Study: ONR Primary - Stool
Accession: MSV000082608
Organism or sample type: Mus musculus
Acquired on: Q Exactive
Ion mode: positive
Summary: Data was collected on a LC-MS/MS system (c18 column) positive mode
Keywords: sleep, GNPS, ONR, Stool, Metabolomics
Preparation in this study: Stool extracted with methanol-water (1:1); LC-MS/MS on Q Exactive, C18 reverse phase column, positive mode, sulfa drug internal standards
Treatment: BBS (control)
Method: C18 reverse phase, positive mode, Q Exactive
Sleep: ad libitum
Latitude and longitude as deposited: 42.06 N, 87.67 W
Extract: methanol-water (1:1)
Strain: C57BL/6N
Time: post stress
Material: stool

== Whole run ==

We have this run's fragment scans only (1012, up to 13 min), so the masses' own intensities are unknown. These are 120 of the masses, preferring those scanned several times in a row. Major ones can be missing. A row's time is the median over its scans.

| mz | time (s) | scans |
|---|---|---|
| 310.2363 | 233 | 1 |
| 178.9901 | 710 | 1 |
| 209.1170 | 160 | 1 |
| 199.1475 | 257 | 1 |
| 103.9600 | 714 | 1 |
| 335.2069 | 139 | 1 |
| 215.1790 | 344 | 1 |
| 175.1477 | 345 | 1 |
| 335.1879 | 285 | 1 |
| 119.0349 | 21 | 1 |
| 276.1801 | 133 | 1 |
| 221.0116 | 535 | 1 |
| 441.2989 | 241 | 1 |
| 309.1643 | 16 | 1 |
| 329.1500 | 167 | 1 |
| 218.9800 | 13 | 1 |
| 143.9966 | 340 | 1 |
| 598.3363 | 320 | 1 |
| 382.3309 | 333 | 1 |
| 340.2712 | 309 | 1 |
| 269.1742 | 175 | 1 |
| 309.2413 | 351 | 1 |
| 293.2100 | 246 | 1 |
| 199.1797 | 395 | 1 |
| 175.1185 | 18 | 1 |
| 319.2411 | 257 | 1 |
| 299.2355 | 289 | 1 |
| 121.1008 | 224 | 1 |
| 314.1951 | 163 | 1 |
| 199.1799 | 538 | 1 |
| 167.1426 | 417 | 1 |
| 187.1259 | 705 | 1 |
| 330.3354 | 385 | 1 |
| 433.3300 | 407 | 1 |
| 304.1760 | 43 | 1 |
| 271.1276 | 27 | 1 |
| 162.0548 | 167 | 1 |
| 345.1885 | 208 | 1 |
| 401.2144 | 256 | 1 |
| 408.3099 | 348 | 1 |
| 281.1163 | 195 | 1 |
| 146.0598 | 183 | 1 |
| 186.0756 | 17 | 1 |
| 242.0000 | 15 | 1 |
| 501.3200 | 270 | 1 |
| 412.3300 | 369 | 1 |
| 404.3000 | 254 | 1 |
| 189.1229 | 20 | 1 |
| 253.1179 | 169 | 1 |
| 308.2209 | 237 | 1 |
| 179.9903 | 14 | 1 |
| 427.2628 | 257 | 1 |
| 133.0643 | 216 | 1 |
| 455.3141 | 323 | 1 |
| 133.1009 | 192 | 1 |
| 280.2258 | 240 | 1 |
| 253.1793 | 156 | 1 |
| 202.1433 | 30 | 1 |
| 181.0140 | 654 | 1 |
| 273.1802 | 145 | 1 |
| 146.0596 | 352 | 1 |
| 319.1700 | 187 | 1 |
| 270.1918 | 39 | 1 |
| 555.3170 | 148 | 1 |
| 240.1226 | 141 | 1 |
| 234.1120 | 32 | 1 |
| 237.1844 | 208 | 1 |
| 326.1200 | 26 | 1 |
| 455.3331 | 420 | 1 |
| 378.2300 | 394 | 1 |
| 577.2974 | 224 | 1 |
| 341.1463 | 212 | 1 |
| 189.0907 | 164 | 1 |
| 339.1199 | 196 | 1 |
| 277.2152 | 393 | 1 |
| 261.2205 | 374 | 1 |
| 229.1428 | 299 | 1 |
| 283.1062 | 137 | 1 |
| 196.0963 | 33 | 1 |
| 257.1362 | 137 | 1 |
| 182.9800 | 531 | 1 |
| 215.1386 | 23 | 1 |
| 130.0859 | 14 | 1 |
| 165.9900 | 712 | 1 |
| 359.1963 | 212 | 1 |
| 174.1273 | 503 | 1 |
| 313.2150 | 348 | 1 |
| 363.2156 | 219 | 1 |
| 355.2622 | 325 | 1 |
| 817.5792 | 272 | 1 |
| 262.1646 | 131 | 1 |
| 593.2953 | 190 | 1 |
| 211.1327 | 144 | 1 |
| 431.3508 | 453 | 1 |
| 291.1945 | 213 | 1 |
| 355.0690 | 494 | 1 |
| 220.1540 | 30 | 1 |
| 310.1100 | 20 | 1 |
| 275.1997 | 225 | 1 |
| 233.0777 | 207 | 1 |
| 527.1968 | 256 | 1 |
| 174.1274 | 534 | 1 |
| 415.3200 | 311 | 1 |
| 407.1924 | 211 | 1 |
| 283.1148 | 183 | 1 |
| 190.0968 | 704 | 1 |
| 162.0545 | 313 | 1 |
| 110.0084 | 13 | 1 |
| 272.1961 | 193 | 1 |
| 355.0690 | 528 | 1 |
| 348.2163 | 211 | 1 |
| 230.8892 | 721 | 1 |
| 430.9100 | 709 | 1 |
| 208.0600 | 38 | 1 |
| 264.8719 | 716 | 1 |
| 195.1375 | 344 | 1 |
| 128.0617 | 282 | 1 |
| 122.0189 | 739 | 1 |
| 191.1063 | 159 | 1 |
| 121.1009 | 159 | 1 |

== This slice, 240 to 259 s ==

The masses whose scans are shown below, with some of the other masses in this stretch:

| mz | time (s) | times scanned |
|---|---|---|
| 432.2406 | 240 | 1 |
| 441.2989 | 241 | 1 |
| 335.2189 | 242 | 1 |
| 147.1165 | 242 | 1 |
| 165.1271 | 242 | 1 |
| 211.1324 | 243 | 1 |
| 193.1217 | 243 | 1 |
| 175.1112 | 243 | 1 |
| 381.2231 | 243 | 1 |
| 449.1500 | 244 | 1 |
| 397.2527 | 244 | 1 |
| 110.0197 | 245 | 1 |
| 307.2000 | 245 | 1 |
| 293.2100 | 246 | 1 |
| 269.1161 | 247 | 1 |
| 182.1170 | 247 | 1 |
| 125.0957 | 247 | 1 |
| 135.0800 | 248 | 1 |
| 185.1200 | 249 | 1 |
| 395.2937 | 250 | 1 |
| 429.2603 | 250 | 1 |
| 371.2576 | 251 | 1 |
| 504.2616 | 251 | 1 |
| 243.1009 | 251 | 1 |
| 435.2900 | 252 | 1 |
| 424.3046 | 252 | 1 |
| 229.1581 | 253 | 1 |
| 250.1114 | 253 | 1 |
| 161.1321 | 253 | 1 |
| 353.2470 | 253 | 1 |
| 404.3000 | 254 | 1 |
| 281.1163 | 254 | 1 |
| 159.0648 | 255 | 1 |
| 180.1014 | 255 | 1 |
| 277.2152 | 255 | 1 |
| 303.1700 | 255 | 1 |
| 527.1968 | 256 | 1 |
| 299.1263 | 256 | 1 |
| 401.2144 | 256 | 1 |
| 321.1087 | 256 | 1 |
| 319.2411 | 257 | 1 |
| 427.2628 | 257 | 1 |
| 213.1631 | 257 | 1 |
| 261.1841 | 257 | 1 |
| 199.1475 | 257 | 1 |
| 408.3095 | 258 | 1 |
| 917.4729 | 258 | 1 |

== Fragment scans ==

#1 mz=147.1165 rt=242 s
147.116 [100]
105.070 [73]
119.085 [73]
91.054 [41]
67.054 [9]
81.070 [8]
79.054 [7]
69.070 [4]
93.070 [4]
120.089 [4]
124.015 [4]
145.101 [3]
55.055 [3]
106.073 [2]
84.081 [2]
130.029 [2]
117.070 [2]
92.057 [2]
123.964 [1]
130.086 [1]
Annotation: The ion is C11H15+. (p = 1.00).
Peak formulas, by exact mass:
55.055 = C4H7+
67.054 = C5H7+
69.070 = C5H9+
79.054 = C6H7+
81.070 = C6H9+
91.054 = C7H7+
93.070 = C7H9+
105.070 = C8H9+
119.085 = C9H11+
147.116 = precursor

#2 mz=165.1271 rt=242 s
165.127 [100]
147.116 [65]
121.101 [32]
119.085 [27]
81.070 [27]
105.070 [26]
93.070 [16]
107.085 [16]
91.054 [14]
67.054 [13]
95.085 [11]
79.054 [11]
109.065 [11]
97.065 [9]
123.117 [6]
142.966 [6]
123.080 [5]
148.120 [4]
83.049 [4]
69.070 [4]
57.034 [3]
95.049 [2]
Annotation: The ion is C11H17O+. (p = 1.00). Class: Organooxygen compounds.
Peak formulas, by exact mass:
57.034 = C3H5O+
67.054 = C5H7+
69.070 = C5H9+
79.054 = C6H7+
81.070 = C6H9+
83.049 = C5H7O+
91.054 = C7H7+
93.070 = C7H9+
95.085 = C7H11+
97.065 = C6H9O+
105.070 = C8H9+
107.085 = C8H11+
109.065 = C7H9O+
119.085 = C9H11+
121.101 = C9H13+
123.080 = C8H11O+
123.117 = C9H15+
147.116 = C11H15+
165.127 = precursor

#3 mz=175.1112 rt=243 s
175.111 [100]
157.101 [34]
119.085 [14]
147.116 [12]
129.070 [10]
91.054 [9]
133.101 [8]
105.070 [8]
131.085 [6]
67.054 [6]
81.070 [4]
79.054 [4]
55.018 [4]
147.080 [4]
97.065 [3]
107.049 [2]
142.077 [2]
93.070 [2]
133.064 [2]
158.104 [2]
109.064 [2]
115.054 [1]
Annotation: The ion is C12H15O+. May be an in-source fragment. (p = 1.00).
Peak formulas, by exact mass:
55.018 = C3H3O+
67.054 = C5H7+
79.054 = C6H7+
81.070 = C6H9+
91.054 = C7H7+
93.070 = C7H9+
97.065 = C6H9O+
105.070 = C8H9+
107.049 = C7H7O+
109.064 = C7H9O+
119.085 = C9H11+
129.070 = C10H9+
131.085 = C10H11+
133.064 = C9H9O+
133.101 = C10H13+
147.080 = C10H11O+
147.116 = C11H15+
157.101 = C12H13+
175.111 = precursor

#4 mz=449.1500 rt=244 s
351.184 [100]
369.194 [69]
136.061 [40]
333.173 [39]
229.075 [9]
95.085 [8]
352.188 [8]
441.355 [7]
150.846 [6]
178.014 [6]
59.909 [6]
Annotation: Precursor loses SO3 to 369.194. Low-mass fragments fit 136.061 C5H6N5+, 95.085 C7H11+. No confident formula. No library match.

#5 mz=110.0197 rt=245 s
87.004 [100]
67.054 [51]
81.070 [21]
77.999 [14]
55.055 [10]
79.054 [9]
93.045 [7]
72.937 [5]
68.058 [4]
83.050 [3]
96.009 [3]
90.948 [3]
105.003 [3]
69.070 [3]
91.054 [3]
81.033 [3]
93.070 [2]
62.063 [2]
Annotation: No confident formula. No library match.

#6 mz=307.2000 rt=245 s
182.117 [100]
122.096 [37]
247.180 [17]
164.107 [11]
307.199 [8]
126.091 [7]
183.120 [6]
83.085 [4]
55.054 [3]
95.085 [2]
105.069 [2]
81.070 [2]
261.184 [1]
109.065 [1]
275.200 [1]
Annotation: Tentative composition C17H27N2O3+. (p = 0.51).
Peak formulas, by exact mass:
83.085 = C6H11+
122.096 = C8H12N+
126.091 = C7H12NO+
164.107 = C10H14NO+
182.117 = C10H16NO2+
247.180 = C15H23N2O+
307.199 = precursor

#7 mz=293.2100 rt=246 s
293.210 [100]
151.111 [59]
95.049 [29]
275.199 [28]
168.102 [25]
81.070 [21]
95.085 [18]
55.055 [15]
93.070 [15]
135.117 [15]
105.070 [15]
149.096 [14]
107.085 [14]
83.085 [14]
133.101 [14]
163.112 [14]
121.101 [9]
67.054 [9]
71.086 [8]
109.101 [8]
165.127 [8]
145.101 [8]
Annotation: The ion is C18H29O3+. (p = 1.00).
Peak formulas, by exact mass:
55.055 = C4H7+
67.054 = C5H7+
71.086 = C5H11+
81.070 = C6H9+
83.085 = C6H11+
93.070 = C7H9+
95.049 = C6H7O+
95.085 = C7H11+
105.070 = C8H9+
107.085 = C8H11+
109.101 = C8H13+
121.101 = C9H13+
133.101 = C10H13+
135.117 = C10H15+
145.101 = C11H13+
149.096 = C10H13O+
151.111 = C10H15O+
163.112 = C11H15O+
165.127 = C11H17O+
275.199 = C18H27O2+
293.210 = precursor

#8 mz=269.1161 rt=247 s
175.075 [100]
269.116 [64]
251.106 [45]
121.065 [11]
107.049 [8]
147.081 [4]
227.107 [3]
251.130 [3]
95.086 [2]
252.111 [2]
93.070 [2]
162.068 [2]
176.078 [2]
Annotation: The ion is C17H17O3+. (p = 1.00).
Peak formulas, by exact mass:
107.049 = C7H7O+
121.065 = C8H9O+
147.081 = C10H11O+
175.075 = C11H11O2+
251.106 = C17H15O2+
269.116 = precursor
Ranked candidates:
Diphenolic acid, CC(CCC(=O)O)(c1ccc(O)cc1)c1ccc(O)cc1 as [M+H-H2O]+: 29%
CC(=O)C(=Cc1ccc(O)cc1)Cc1ccc(O)cc1 as [M+H]+: 6%
not listed: 65%

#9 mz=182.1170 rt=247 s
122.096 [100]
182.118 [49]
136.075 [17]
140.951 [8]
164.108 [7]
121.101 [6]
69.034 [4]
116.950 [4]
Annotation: The ion is C10H16NO2+. (p = 1.00).
Peak formulas, by exact mass:
69.034 = C4H5O+
121.101 = C9H13+
122.096 = C8H12N+
136.075 = C8H10NO+
164.108 = C10H14NO+
182.118 = precursor

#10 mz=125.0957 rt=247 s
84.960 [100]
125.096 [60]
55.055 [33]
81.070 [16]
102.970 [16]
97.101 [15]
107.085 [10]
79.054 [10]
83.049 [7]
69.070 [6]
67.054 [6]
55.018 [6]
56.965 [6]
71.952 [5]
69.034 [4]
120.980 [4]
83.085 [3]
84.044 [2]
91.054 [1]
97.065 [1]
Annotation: Ion C8H13O+, likely [M+H]+ of C8H12O; structure open.

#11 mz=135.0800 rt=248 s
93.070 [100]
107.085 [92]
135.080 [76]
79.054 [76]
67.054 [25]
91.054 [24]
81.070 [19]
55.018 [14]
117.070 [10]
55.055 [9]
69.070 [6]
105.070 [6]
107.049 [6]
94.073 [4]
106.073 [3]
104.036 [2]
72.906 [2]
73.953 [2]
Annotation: The ion is C9H11O+. (p = 1.00).
Peak formulas, by exact mass:
55.018 = C3H3O+
55.055 = C4H7+
67.054 = C5H7+
69.070 = C5H9+
79.054 = C6H7+
81.070 = C6H9+
91.054 = C7H7+
93.070 = C7H9+
105.070 = C8H9+
107.049 = C7H7O+
107.085 = C8H11+
117.070 = C9H9+
135.080 = precursor

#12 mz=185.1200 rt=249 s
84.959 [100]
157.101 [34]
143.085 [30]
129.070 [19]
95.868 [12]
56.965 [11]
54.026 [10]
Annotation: Low-mass fragments fit 157.101 C12H13+, 143.085 C11H11+, 129.070 C10H9+. No confident formula. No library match.

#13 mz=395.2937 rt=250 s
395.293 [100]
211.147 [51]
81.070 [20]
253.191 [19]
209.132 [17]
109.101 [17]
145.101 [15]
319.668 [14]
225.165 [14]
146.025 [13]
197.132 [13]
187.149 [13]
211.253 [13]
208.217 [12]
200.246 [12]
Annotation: Tentative composition C27H39O2+. (p = 0.60).
Peak formulas, by exact mass:
81.070 = C6H9+
109.101 = C8H13+
145.101 = C11H13+
197.132 = C15H17+
209.132 = C16H17+
211.147 = C16H19+
395.293 = precursor
Ranked candidates for C27H38O2 [M+H]+:
C=C1C(=CC=C2CCCC3(C)C2CCC3C(C)C=CC=C2CC2)CC(O)CC1O: 6%
C#CCCC(C)C1CCC2C3=CC=C4CC(OC(C)=O)CCC4(C)C3CCC21C: 4%
C=C1CCC(O)CC1=CC=C1CCCC2(C)C(C(C)C=CC(O)C3CC3)=CCC12: 4%
CC(CC#CC(C)(C)O)C1=CCC2C3=CC=C4CC(O)CCC4(C)C3CCC12C: 4%
not listed: 82%

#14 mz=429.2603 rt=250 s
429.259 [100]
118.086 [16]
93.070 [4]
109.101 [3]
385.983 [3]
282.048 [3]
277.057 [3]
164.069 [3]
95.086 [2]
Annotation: Tentative composition C24H38NaO5+. A better scan would help confirm this.

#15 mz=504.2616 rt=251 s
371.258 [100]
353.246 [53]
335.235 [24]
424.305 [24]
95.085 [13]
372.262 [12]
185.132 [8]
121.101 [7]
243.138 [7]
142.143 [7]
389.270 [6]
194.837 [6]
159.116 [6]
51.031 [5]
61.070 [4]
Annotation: Tentative composition C24H42NO8S+.

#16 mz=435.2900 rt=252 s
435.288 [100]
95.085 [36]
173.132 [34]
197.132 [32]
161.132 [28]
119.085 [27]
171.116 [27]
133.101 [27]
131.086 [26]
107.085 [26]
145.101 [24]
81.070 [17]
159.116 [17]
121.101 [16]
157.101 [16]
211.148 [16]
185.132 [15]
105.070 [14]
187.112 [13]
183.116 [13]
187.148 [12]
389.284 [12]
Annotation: The ion is C29H39O3+. (p = 0.99).
Peak formulas, by exact mass:
81.070 = C6H9+
95.085 = C7H11+
105.070 = C8H9+
107.085 = C8H11+
119.085 = C9H11+
121.101 = C9H13+
131.086 = C10H11+
133.101 = C10H13+
145.101 = C11H13+
157.101 = C12H13+
159.116 = C12H15+
161.132 = C12H17+
171.116 = C13H15+
173.132 = C13H17+
183.116 = C14H15+
185.132 = C14H17+
187.112 = C13H15O+
187.148 = C14H19+
197.132 = C15H17+
211.148 = C16H19+
389.284 = C28H37O+
435.288 = precursor

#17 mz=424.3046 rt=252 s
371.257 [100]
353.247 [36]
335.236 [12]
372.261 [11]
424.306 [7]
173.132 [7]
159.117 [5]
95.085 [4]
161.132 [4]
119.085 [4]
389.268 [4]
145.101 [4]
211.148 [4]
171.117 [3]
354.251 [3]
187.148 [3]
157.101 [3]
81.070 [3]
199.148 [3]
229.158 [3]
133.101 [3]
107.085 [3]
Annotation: The ion is C24H42NO5+. (p = 1.00). Class: Steroids and steroid derivatives.
Peak formulas, by exact mass:
95.085 = C7H11+
159.117 = C12H15+
161.132 = C12H17+
173.132 = C13H17+
335.236 = C24H31O+
353.247 = C24H33O2+
371.257 = C24H35O3+
424.306 = precursor

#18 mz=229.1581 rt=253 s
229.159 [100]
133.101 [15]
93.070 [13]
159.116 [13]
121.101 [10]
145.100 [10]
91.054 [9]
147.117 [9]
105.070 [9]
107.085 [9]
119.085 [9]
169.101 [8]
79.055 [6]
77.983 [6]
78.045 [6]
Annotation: The ion is C16H21O+. (p = 0.99).
Peak formulas, by exact mass:
78.045 = C6H6+•
79.055 = C6H7+
91.054 = C7H7+
93.070 = C7H9+
105.070 = C8H9+
107.085 = C8H11+
119.085 = C9H11+
121.101 = C9H13+
133.101 = C10H13+
145.100 = C11H13+
147.117 = C11H15+
159.116 = C12H15+
169.101 = C13H13+
229.159 = precursor

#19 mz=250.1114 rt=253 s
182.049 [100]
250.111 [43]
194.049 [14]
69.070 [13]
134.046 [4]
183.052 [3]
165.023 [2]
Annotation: Tentatively N-(3-methylbut-2-enyl)-2-methylsulfanyl-7H-purin-6-amine, CSc1nc(NCC=C(C)C)c2[nH]cnc2n1 (C11H15N5S, [M+H]+). (p = 0.62).
Peak formulas, by exact mass:
69.070 = C5H9+
182.049 = C6H8N5S+
194.049 = C7H8N5S+
250.111 = precursor
Ranked candidates for C11H15N5S [M+H]+:
N-(3-methylbut-2-enyl)-2-methylsulfanyl-7H-purin-6-amine, CSc1nc(NCC=C(C)C)c2[nH]cnc2n1: 62%
not listed: 38%

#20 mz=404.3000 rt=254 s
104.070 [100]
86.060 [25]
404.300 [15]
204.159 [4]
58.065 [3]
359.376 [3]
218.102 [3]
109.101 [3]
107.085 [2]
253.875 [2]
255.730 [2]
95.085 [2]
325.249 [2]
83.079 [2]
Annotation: Tentatively the lipid CAR 14:0;O2 (C21H41NO6, [M+H]+). A better scan would help confirm this. (p = 0.52).
Peak formulas, by exact mass:
86.060 = C4H8NO+
104.070 = C4H10NO2+
404.300 = precursor

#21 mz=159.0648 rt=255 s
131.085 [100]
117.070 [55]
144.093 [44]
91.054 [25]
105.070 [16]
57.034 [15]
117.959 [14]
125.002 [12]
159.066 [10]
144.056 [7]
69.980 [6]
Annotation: Tentative composition C7H11O4+. A better scan would help confirm this.

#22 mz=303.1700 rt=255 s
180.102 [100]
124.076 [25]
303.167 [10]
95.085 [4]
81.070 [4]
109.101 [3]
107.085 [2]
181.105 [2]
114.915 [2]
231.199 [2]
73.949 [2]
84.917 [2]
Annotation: Tentative composition C17H23N2O3+. (p = 0.53).
Peak formulas, by exact mass:
81.070 = C6H9+
95.085 = C7H11+
124.076 = C7H10NO+
180.102 = C10H14NO2+
303.167 = precursor

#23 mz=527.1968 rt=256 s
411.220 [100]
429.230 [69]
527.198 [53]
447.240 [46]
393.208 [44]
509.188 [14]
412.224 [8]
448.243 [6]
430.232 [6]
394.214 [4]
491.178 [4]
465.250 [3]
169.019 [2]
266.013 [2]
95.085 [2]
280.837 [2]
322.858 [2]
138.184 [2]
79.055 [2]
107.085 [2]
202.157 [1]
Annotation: Precursor loses H2O to 509.188, SO3 to 447.240. No confident formula. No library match.

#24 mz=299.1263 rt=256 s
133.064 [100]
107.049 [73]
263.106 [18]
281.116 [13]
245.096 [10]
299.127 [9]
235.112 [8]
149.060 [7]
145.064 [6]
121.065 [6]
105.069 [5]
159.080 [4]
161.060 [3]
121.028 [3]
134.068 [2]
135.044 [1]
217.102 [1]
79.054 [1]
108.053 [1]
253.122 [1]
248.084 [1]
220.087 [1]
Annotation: Level 2: Enterolactone | C18H18O4 | [M+H]+ | c1ccc(O)cc1CC1COC(=O)C1Cc1cccc(O)c1. Class: Lignans, neolignans and related compounds > Furanoid lignans.
Peak formulas, by exact mass:
79.054 = C6H7+
105.069 = C8H9+
107.049 = C7H7O+ (*Cc1cccc(O)c1)
121.028 = C7H5O2+
121.065 = C8H9O+
133.064 = C9H9O+
135.044 = C8H7O2+
145.064 = C10H9O+
149.060 = C9H9O2+
159.080 = C11H11O+
161.060 = C10H9O2+
217.102 = C17H13+
235.112 = C17H15O+
245.096 = C18H13O+
253.122 = C17H17O2+
263.106 = C18H15O2+
281.116 = C18H17O3+
299.127 = precursor

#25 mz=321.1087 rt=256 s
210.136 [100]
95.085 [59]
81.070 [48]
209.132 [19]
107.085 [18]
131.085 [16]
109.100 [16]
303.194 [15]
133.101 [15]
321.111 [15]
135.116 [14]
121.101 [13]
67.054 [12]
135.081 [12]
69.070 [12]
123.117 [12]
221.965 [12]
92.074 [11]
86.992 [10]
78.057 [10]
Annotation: Comes out with scan 24, and the two masses fit one molecule, C18H18O4, as [M+H]+ there and [M+Na]+ here. That would make the ion C18H18NaO4+.
Peak formulas, by exact mass:
67.054 = C5H7+
69.070 = C5H9+
81.070 = C6H9+
95.085 = C7H11+
107.085 = C8H11+
109.100 = C8H13+
121.101 = C9H13+
131.085 = C10H11+
133.101 = C10H13+
135.081 = C9H11O+
135.116 = C10H15+
209.132 = C16H17+
321.111 = precursor

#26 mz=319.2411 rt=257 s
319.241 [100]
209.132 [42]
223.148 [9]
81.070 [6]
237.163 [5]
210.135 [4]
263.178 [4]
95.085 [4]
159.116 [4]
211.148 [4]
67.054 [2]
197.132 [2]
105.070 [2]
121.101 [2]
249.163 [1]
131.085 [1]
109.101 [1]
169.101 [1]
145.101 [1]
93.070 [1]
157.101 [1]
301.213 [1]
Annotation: Tentative composition C24H31+. A better scan would help confirm this. (p = 0.66).
Peak formulas, by exact mass:
67.054 = C5H7+
81.070 = C6H9+
95.085 = C7H11+
105.070 = C8H9+
159.116 = C12H15+
197.132 = C15H17+
209.132 = C16H17+
211.148 = C16H19+
223.148 = C17H19+
237.163 = C18H21+
319.241 = precursor

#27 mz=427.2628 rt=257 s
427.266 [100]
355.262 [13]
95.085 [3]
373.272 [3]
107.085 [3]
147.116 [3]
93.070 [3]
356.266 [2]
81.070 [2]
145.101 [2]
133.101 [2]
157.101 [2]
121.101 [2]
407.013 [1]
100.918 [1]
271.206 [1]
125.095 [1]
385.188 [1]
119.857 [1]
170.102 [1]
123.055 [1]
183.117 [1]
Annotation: Low-mass fragments fit 157.101 C12H13+, 147.116 C11H15+, 145.101 C11H13+, 133.101 C10H13+, 123.055 C6H7N2O+, 121.101 C9H13+, 107.085 C8H11+, 95.085 C7H11+, 93.070 C7H9+, 81.070 C6H9+. Formula candidates: C30H35O2+, score 0.29. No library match.

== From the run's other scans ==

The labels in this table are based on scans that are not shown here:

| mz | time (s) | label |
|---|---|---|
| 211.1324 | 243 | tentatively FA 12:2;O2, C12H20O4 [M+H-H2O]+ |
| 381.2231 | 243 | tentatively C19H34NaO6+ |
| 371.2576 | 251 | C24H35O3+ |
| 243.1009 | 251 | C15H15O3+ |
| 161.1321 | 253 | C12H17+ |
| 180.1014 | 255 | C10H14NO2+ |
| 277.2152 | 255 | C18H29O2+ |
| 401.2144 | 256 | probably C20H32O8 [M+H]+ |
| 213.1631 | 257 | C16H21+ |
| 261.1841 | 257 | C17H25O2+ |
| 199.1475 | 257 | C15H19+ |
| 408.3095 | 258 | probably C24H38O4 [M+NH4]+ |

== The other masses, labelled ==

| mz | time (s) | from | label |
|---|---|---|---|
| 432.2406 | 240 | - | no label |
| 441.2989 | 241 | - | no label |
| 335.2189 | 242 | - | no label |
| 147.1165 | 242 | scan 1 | C11H15+ |
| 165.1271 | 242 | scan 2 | C11H17O+ |
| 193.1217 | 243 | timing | probably [M+H-2H2O]+ of the molecule that gives 211.1324 (tentatively FA 12:2;O2) |
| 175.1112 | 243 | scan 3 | C12H15O+ |
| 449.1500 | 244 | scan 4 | no label |
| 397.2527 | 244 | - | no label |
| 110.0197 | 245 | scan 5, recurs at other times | no label (perhaps background, or a peak's tail) |
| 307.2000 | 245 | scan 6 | tentatively C17H27N2O3+ |
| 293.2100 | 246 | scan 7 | C18H29O3+ |
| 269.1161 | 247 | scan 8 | C17H17O3+ |
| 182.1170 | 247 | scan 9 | C10H16NO2+ |
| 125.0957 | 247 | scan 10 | probably C8H12O [M+H]+ |
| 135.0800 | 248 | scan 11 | C9H11O+ |
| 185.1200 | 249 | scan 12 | no label |
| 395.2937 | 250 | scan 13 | tentatively C27H39O2+ |
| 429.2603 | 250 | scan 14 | tentatively C24H38NaO5+ |
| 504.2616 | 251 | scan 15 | tentatively C24H42NO8S+ |
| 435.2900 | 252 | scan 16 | C29H39O3+ |
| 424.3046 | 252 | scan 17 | C24H42NO5+ |
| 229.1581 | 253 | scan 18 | C16H21O+ |
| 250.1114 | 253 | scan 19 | tentatively N-(3-methylbut-2-enyl)-2-methylsulfanyl-7H-purin-6-amine, C11H15N5S [M+H]+ |
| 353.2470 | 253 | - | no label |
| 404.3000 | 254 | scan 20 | tentatively CAR 14:0;O2, C21H41NO6 [M+H]+ |
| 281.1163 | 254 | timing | probably [M+H-H2O]+ of the molecule that gives 299.1263 (putatively Enterolactone) |
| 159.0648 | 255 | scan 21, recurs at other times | tentatively C7H11O4+ (perhaps background, or a peak's tail) |
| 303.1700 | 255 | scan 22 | tentatively C17H23N2O3+ |
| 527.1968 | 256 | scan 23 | no label |
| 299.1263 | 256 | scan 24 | putatively Enterolactone, C18H18O4 [M+H]+ |
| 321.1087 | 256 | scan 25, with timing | probably [M+Na]+ of the molecule that gives 299.1263 (putatively Enterolactone) |
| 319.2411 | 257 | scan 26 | tentatively C24H31+ |
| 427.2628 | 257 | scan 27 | no label |
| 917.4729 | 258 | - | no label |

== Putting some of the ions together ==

- At 243 s, 2 masses probably come from one molecule, tentatively FA 12:2;O2 (C12H20O4): 211.1324 [M+H-H2O]+ and 193.1217 [M+H-2H2O]+.
- At 256 s, 3 masses probably come from one molecule, putatively Enterolactone (C18H18O4): 299.1263 [M+H]+, 321.1087 [M+Na]+ and 281.1163 [M+H-H2O]+.